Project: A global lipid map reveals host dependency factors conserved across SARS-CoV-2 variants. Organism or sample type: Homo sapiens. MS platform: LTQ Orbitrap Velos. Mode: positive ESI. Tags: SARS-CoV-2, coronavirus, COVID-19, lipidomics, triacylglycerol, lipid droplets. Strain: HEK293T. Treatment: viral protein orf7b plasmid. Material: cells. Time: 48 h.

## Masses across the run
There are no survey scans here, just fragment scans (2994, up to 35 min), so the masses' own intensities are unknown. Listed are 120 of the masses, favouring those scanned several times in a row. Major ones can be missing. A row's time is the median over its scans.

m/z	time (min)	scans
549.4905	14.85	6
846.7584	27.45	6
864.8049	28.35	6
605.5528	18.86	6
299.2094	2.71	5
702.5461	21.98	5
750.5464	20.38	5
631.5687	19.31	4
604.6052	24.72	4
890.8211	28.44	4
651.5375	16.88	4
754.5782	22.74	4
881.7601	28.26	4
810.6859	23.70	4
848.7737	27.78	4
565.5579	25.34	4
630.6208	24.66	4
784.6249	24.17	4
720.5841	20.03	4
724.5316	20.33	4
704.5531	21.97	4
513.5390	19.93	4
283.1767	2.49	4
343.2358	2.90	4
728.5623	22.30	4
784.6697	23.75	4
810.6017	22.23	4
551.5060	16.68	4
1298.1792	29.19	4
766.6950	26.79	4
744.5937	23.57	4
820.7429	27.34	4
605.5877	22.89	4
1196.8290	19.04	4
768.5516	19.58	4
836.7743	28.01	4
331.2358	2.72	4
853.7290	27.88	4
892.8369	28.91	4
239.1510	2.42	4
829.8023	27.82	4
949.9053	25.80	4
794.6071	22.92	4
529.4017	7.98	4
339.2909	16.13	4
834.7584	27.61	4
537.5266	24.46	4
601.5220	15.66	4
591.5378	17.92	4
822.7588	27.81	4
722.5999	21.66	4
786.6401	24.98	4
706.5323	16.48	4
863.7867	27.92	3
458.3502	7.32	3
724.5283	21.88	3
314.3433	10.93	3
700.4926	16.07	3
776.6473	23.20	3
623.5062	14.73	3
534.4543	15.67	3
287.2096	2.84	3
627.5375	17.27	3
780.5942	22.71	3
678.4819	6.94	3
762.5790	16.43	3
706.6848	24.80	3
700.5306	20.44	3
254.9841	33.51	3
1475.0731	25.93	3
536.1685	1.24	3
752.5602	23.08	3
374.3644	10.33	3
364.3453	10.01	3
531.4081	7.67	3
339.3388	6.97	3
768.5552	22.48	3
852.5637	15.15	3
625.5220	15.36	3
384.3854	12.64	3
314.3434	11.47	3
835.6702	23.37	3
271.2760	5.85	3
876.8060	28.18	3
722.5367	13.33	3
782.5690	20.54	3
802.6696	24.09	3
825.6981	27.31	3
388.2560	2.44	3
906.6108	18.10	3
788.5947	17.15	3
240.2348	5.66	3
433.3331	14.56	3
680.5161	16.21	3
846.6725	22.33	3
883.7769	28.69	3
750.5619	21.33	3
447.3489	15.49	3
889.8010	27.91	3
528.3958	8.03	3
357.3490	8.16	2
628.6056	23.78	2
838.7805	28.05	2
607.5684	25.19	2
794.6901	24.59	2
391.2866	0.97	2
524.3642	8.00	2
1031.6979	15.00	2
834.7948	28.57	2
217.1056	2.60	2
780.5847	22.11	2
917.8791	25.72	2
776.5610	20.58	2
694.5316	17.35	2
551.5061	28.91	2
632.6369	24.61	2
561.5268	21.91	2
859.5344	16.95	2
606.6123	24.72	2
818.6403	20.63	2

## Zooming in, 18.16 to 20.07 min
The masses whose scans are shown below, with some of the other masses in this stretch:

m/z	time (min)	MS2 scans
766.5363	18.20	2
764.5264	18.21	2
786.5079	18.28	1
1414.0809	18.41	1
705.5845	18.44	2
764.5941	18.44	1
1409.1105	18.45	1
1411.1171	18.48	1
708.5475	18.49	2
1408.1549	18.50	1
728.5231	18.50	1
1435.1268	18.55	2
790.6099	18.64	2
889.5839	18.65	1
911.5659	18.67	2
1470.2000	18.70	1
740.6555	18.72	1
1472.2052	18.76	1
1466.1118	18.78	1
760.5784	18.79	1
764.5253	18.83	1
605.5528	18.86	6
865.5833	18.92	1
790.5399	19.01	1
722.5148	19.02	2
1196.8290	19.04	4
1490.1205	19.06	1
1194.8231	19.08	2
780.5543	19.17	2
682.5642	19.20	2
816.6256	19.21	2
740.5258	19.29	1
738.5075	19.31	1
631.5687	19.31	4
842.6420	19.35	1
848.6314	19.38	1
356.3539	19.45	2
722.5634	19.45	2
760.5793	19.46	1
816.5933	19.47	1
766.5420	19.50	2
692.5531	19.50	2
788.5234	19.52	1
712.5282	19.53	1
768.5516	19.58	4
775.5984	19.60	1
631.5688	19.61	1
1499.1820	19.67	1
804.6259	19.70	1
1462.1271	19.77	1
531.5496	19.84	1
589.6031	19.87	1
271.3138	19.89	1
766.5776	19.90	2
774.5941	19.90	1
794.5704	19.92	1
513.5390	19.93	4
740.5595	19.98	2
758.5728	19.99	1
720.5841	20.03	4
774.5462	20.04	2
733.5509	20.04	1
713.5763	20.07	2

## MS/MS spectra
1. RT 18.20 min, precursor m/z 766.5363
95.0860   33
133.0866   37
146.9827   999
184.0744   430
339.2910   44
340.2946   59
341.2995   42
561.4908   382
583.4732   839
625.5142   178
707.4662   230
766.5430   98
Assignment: The ion is C41H78NNaO8P+. Class: Glycerophospholipids.
Peaks:
- 146.9827 C2H5NaO4P+
- 339.2910 C21H39O3+
- 561.4908 C36H65O4+
- 707.4662 C38H69NaO8P+
- 766.5430 precursor

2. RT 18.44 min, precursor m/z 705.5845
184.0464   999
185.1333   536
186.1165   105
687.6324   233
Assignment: Best ion formula, uncertain: C47H77O4+. Much of the strong signal is not assigned to this ion.

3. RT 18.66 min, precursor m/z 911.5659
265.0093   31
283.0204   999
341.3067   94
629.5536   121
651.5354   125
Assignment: [M+Na]+ of PI 38:3, C47H85O13P.
Peaks:
- 283.0204 C6H13NaO9P+
- 341.3067 C21H41O3+
- 629.5536 C41H73O4+

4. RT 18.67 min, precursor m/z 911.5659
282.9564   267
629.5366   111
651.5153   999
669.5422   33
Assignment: Likely the lipid PI 38:3 (C47H85O13P, [M+Na]+). A better scan would help confirm this.
Peaks:
- 629.5366 C37H73O7+

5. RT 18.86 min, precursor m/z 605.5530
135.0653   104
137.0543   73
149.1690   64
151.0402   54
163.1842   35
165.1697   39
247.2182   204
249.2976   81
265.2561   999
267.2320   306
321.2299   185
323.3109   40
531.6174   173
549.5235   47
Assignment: Best ion formula, uncertain: C39H73O4+. Much of the strong signal is not assigned to this ion.

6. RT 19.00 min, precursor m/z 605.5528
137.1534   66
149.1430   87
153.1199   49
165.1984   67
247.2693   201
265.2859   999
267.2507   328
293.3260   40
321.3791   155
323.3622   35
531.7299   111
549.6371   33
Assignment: Best ion formula, uncertain: C39H73O4+. A better scan would help confirm this. Much of the strong signal is not assigned to this ion.

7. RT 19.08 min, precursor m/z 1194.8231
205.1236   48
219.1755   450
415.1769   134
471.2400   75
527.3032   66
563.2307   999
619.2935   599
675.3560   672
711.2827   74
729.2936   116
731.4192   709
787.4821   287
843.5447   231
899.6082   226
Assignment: Best ion formula, uncertain: C73H112NO12+.
Peaks:
- 205.1236 C13H17O2+
- 219.1755 C15H23O+
- 415.1769 C23H27O7+
- 471.2400 C27H35O7+
- 675.3560 C40H51O9+
- 729.2936 C41H45O12+
- 731.4192 C44H59O9+
- 787.4821 C48H67O9+
- 843.5447 C52H75O9+
- 899.6082 C56H83O9+

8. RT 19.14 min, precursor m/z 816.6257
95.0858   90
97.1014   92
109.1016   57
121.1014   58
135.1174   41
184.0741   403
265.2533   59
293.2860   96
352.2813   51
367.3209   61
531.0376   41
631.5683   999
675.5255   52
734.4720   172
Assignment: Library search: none. Formula: undetermined. By mass alone: 121.1014 C9H13+, 109.1016 C8H13+, 97.1014 C7H13+, 95.0858 C7H11+.

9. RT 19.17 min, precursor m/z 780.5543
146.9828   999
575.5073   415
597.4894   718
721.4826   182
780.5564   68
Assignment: Likely formula C42H80NO8P ([M+Na]+, ion C42H80NNaO8P+).
Peaks:
- 146.9828 C2H5NaO4P+
- 575.5073 C37H67O4+
- 721.4826 C39H71NaO8P+
- 780.5564 precursor

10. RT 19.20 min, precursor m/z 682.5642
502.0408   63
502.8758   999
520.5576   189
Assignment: The ion is C40H76NO7+. A better scan would help confirm this. Much of the strong signal is not assigned to this ion.

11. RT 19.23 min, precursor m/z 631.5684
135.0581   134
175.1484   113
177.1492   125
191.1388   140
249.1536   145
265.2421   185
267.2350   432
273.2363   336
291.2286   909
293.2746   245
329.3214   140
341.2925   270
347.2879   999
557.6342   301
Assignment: Best ion formula, uncertain: C41H75O4+. Much of the strong signal is not assigned to this ion.

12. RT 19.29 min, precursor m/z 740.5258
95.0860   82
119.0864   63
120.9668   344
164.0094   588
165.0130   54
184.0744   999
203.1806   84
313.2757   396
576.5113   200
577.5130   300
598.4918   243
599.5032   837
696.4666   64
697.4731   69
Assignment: The ion is C41H75NO8P+.

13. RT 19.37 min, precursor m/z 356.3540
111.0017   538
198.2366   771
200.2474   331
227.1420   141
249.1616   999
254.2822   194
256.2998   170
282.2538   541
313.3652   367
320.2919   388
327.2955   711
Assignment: The ion is C22H46NO2+.

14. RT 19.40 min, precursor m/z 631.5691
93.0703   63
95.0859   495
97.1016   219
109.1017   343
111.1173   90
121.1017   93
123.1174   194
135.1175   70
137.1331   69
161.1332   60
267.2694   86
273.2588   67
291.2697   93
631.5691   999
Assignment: Likely formula C41H76O5 ([M+H-H2O]+, ion C41H75O4+).
Peaks:
- 93.0703 C7H9+
- 95.0859 C7H11+
- 97.1016 C7H13+
- 109.1017 C8H13+
- 111.1173 C8H15+
- 121.1017 C9H13+
- 123.1174 C9H15+
- 135.1175 C10H15+
- 137.1331 C10H17+
- 161.1332 C12H17+
- 267.2694 C18H35O+
- 273.2588 C20H33+
- 291.2697 C20H35O+
- 631.5691 precursor

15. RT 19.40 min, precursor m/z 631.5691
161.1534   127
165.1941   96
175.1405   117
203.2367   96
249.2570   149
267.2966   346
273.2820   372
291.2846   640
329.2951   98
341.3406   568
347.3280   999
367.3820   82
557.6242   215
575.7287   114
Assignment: Best ion formula, uncertain: C41H75O4+. A better scan would help confirm this.

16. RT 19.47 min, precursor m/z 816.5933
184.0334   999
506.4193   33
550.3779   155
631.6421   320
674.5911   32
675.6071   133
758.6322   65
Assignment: Best ion formula, uncertain: C48H83NO7P+. A better scan would help confirm this. Much of the strong signal is not assigned to this ion.

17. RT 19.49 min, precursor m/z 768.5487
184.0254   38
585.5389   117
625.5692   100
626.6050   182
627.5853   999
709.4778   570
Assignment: Best ion formula, uncertain: C43H77NO8P+. The selected precursor is its M+2 isotope peak.

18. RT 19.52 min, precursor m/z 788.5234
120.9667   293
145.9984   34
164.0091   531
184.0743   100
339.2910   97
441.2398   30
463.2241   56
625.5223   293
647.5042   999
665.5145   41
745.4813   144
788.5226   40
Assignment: Best ion formula, uncertain: C43H76NNaO8P+. Class: Glycerophospholipids.
Peaks:
- 164.0091 C2H8NNaO4P+
- 339.2910 C21H39O3+
- 463.2241 C23H37NaO6P+
- 625.5223 C41H69O4+
- 647.5042 C41H68NaO4+
- 745.4813 C41H71NaO8P+
- 788.5226 precursor

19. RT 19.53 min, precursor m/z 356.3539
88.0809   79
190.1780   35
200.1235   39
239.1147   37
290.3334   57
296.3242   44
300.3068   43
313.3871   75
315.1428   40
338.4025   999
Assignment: The ion is C22H46NO2+. Much of the strong signal is not assigned to this ion.

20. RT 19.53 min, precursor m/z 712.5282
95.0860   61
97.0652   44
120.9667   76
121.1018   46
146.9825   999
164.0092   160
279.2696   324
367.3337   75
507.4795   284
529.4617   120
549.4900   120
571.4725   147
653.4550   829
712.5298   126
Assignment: Likely the lipid PC O-30:1 (C38H76NO7P, [M+Na]+).
Peaks:
- 95.0860 C7H11+
- 97.0652 C6H9O+
- 121.1018 C9H13+
- 146.9825 C2H5NaO4P+
- 164.0092 C2H8NNaO4P+
- 279.2696 C19H35O+
- 507.4795 C33H63O3+
- 529.4617 C33H62NaO3+
- 653.4550 C35H67NaO7P+
- 712.5298 precursor

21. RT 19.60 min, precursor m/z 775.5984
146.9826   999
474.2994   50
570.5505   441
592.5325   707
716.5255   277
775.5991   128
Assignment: The ion is C42H84N2O8P+. A better scan would help confirm this.
Peaks:
- 474.2994 C24H45NO6P+
- 570.5505 C38H70N2O+•
- 592.5325 C37H70NO4+
- 716.5255 C39H75NO8P+
- 775.5991 precursor

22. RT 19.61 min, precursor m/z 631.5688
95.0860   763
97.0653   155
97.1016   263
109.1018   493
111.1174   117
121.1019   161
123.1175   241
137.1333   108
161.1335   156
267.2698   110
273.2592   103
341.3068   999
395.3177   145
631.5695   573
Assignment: Likely formula C41H76O5 ([M+H-H2O]+, ion C41H75O4+).
Peaks:
- 95.0860 C7H11+
- 97.0653 C6H9O+
- 97.1016 C7H13+
- 109.1018 C8H13+
- 111.1174 C8H15+
- 121.1019 C9H13+
- 123.1175 C9H15+
- 137.1333 C10H17+
- 161.1335 C12H17+
- 267.2698 C18H35O+
- 273.2592 C20H33+
- 341.3068 C21H41O3+
- 395.3177 C24H43O4+
- 631.5695 precursor

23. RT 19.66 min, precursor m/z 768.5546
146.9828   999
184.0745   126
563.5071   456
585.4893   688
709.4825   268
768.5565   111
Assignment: Likely formula C41H80NO8P ([M+Na]+, ion C41H80NNaO8P+).
Peaks:
- 146.9828 C2H5NaO4P+
- 563.5071 C36H67O4+
- 709.4825 C38H71NaO8P+
- 768.5565 precursor

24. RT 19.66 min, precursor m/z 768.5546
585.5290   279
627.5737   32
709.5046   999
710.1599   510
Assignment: Best ion formula, uncertain: C41H80NNaO8P+. Class: Glycerophospholipids. A better scan would help confirm this.
Peaks:
- 585.5290 C39H69O3+

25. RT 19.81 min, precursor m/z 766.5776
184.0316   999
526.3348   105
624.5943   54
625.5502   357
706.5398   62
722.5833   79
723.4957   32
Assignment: The ion is C44H81NO7P+. Class: Glycerophospholipids.
Peaks:
- 624.5943 C39H78NO4+

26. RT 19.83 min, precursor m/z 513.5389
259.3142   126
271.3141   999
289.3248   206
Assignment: Likely inorganic or metal-containing ion. A better scan would help confirm this.

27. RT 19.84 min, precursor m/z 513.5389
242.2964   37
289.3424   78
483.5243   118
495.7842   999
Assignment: Likely inorganic or metal-containing ion.

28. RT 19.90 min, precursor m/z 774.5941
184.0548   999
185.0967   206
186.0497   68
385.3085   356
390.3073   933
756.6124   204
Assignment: Best ion formula, uncertain: C46H80NO8+. A better scan would help confirm this. Much of the strong signal is not assigned to this ion.

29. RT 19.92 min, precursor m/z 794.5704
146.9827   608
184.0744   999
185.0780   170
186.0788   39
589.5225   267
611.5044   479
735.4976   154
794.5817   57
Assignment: Best ion formula, uncertain: C43H82NNaO8P+.
Peaks:
- 146.9827 C2H5NaO4P+
- 589.5225 C38H69O4+
- 735.4976 C40H73NaO8P+

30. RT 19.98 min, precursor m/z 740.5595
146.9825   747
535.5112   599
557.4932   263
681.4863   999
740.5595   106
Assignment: Tentatively the lipid PC O-32:1 (C40H80NO7P, [M+Na]+).
Peaks:
- 146.9825 C2H5NaO4P+
- 535.5112 C35H67O3+
- 557.4932 C35H66NaO3+
- 681.4863 C37H71NaO7P+
- 740.5595 precursor

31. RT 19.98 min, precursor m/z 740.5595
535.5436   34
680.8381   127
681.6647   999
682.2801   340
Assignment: Best ion formula, uncertain: C40H80NNaO7P+. A better scan would help confirm this. Much of the strong signal is not assigned to this ion.

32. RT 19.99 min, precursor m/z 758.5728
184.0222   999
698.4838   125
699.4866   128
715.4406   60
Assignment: The ion is C42H81NO8P+.

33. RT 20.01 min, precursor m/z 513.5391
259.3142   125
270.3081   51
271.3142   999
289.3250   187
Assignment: Likely inorganic or metal-containing ion. A better scan would help confirm this.

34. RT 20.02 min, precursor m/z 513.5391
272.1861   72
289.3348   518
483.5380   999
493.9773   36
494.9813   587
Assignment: Likely inorganic or metal-containing ion. A better scan would help confirm this.

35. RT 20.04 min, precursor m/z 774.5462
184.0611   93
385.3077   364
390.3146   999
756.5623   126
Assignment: Best ion formula, uncertain: C45H77NO7P+. A better scan would help confirm this.
Peaks:
- 184.0611 C8H10NO4+
- 390.3146 C21H45NO3P+

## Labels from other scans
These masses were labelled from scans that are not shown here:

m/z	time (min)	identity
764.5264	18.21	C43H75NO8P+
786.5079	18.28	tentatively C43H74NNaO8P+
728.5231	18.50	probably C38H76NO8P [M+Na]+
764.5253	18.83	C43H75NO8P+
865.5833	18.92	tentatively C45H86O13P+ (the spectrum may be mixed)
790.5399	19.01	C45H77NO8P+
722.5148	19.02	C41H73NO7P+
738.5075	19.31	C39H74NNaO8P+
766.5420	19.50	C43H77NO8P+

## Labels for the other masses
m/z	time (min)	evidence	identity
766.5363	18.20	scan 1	C41H78NNaO8P+
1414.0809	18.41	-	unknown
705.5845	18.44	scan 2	tentatively C47H77O4+ (the spectrum may be mixed)
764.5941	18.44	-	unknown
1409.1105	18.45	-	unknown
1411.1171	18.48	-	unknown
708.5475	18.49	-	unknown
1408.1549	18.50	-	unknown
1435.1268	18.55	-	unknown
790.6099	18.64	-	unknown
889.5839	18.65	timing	probably [M+H]+ of the molecule that gives 911.5659 (PI 38:3)
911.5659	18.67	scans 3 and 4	PI 38:3, C47H85O13P [M+Na]+
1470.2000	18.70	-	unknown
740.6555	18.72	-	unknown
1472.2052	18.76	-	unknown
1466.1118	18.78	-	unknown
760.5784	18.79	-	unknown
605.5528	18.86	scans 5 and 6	tentatively C39H73O4+ (the spectrum may be mixed)
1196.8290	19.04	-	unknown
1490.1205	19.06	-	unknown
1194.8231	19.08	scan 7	tentatively C73H112NO12+
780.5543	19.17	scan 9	probably C42H80NO8P [M+Na]+
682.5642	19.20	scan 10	probably C40H76NO7+ (the spectrum may be mixed)
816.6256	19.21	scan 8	unknown
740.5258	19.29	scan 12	probably C41H75NO8P+
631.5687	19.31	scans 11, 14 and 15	probably C41H76O5 [M+H-H2O]+
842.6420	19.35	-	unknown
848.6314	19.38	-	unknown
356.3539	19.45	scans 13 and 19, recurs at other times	probably C22H46NO2+ (perhaps background, or a peak's tail)
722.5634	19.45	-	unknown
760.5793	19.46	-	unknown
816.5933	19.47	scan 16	tentatively C48H83NO7P+ (the spectrum may be mixed)
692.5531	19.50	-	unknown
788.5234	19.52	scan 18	tentatively C43H76NNaO8P+
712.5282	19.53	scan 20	likely PC O-30:1, C38H76NO7P [M+Na]+
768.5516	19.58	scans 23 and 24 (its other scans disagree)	probably C41H80NO8P [M+Na]+
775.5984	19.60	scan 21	probably C42H84N2O8P+
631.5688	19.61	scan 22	probably C41H76O5 [M+H-H2O]+
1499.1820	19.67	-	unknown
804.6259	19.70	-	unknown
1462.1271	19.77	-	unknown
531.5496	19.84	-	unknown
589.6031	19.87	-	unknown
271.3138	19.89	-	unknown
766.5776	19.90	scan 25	C44H81NO7P+
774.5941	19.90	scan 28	tentatively C46H80NO8+ (the spectrum may be mixed)
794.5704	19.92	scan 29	tentatively C43H82NNaO8P+
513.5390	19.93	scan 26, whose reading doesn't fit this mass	unknown
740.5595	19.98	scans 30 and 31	tentatively PC O-32:1, C40H80NO7P [M+Na]+
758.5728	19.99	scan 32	probably C42H81NO8P+
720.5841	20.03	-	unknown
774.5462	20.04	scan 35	tentatively C45H77NO7P+
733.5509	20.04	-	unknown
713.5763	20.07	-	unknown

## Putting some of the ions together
- At 18.67 min, 2 masses probably come from one molecule, PI 38:3 (C47H85O13P): 911.5659 [M+Na]+ and 889.5839 [M+H]+.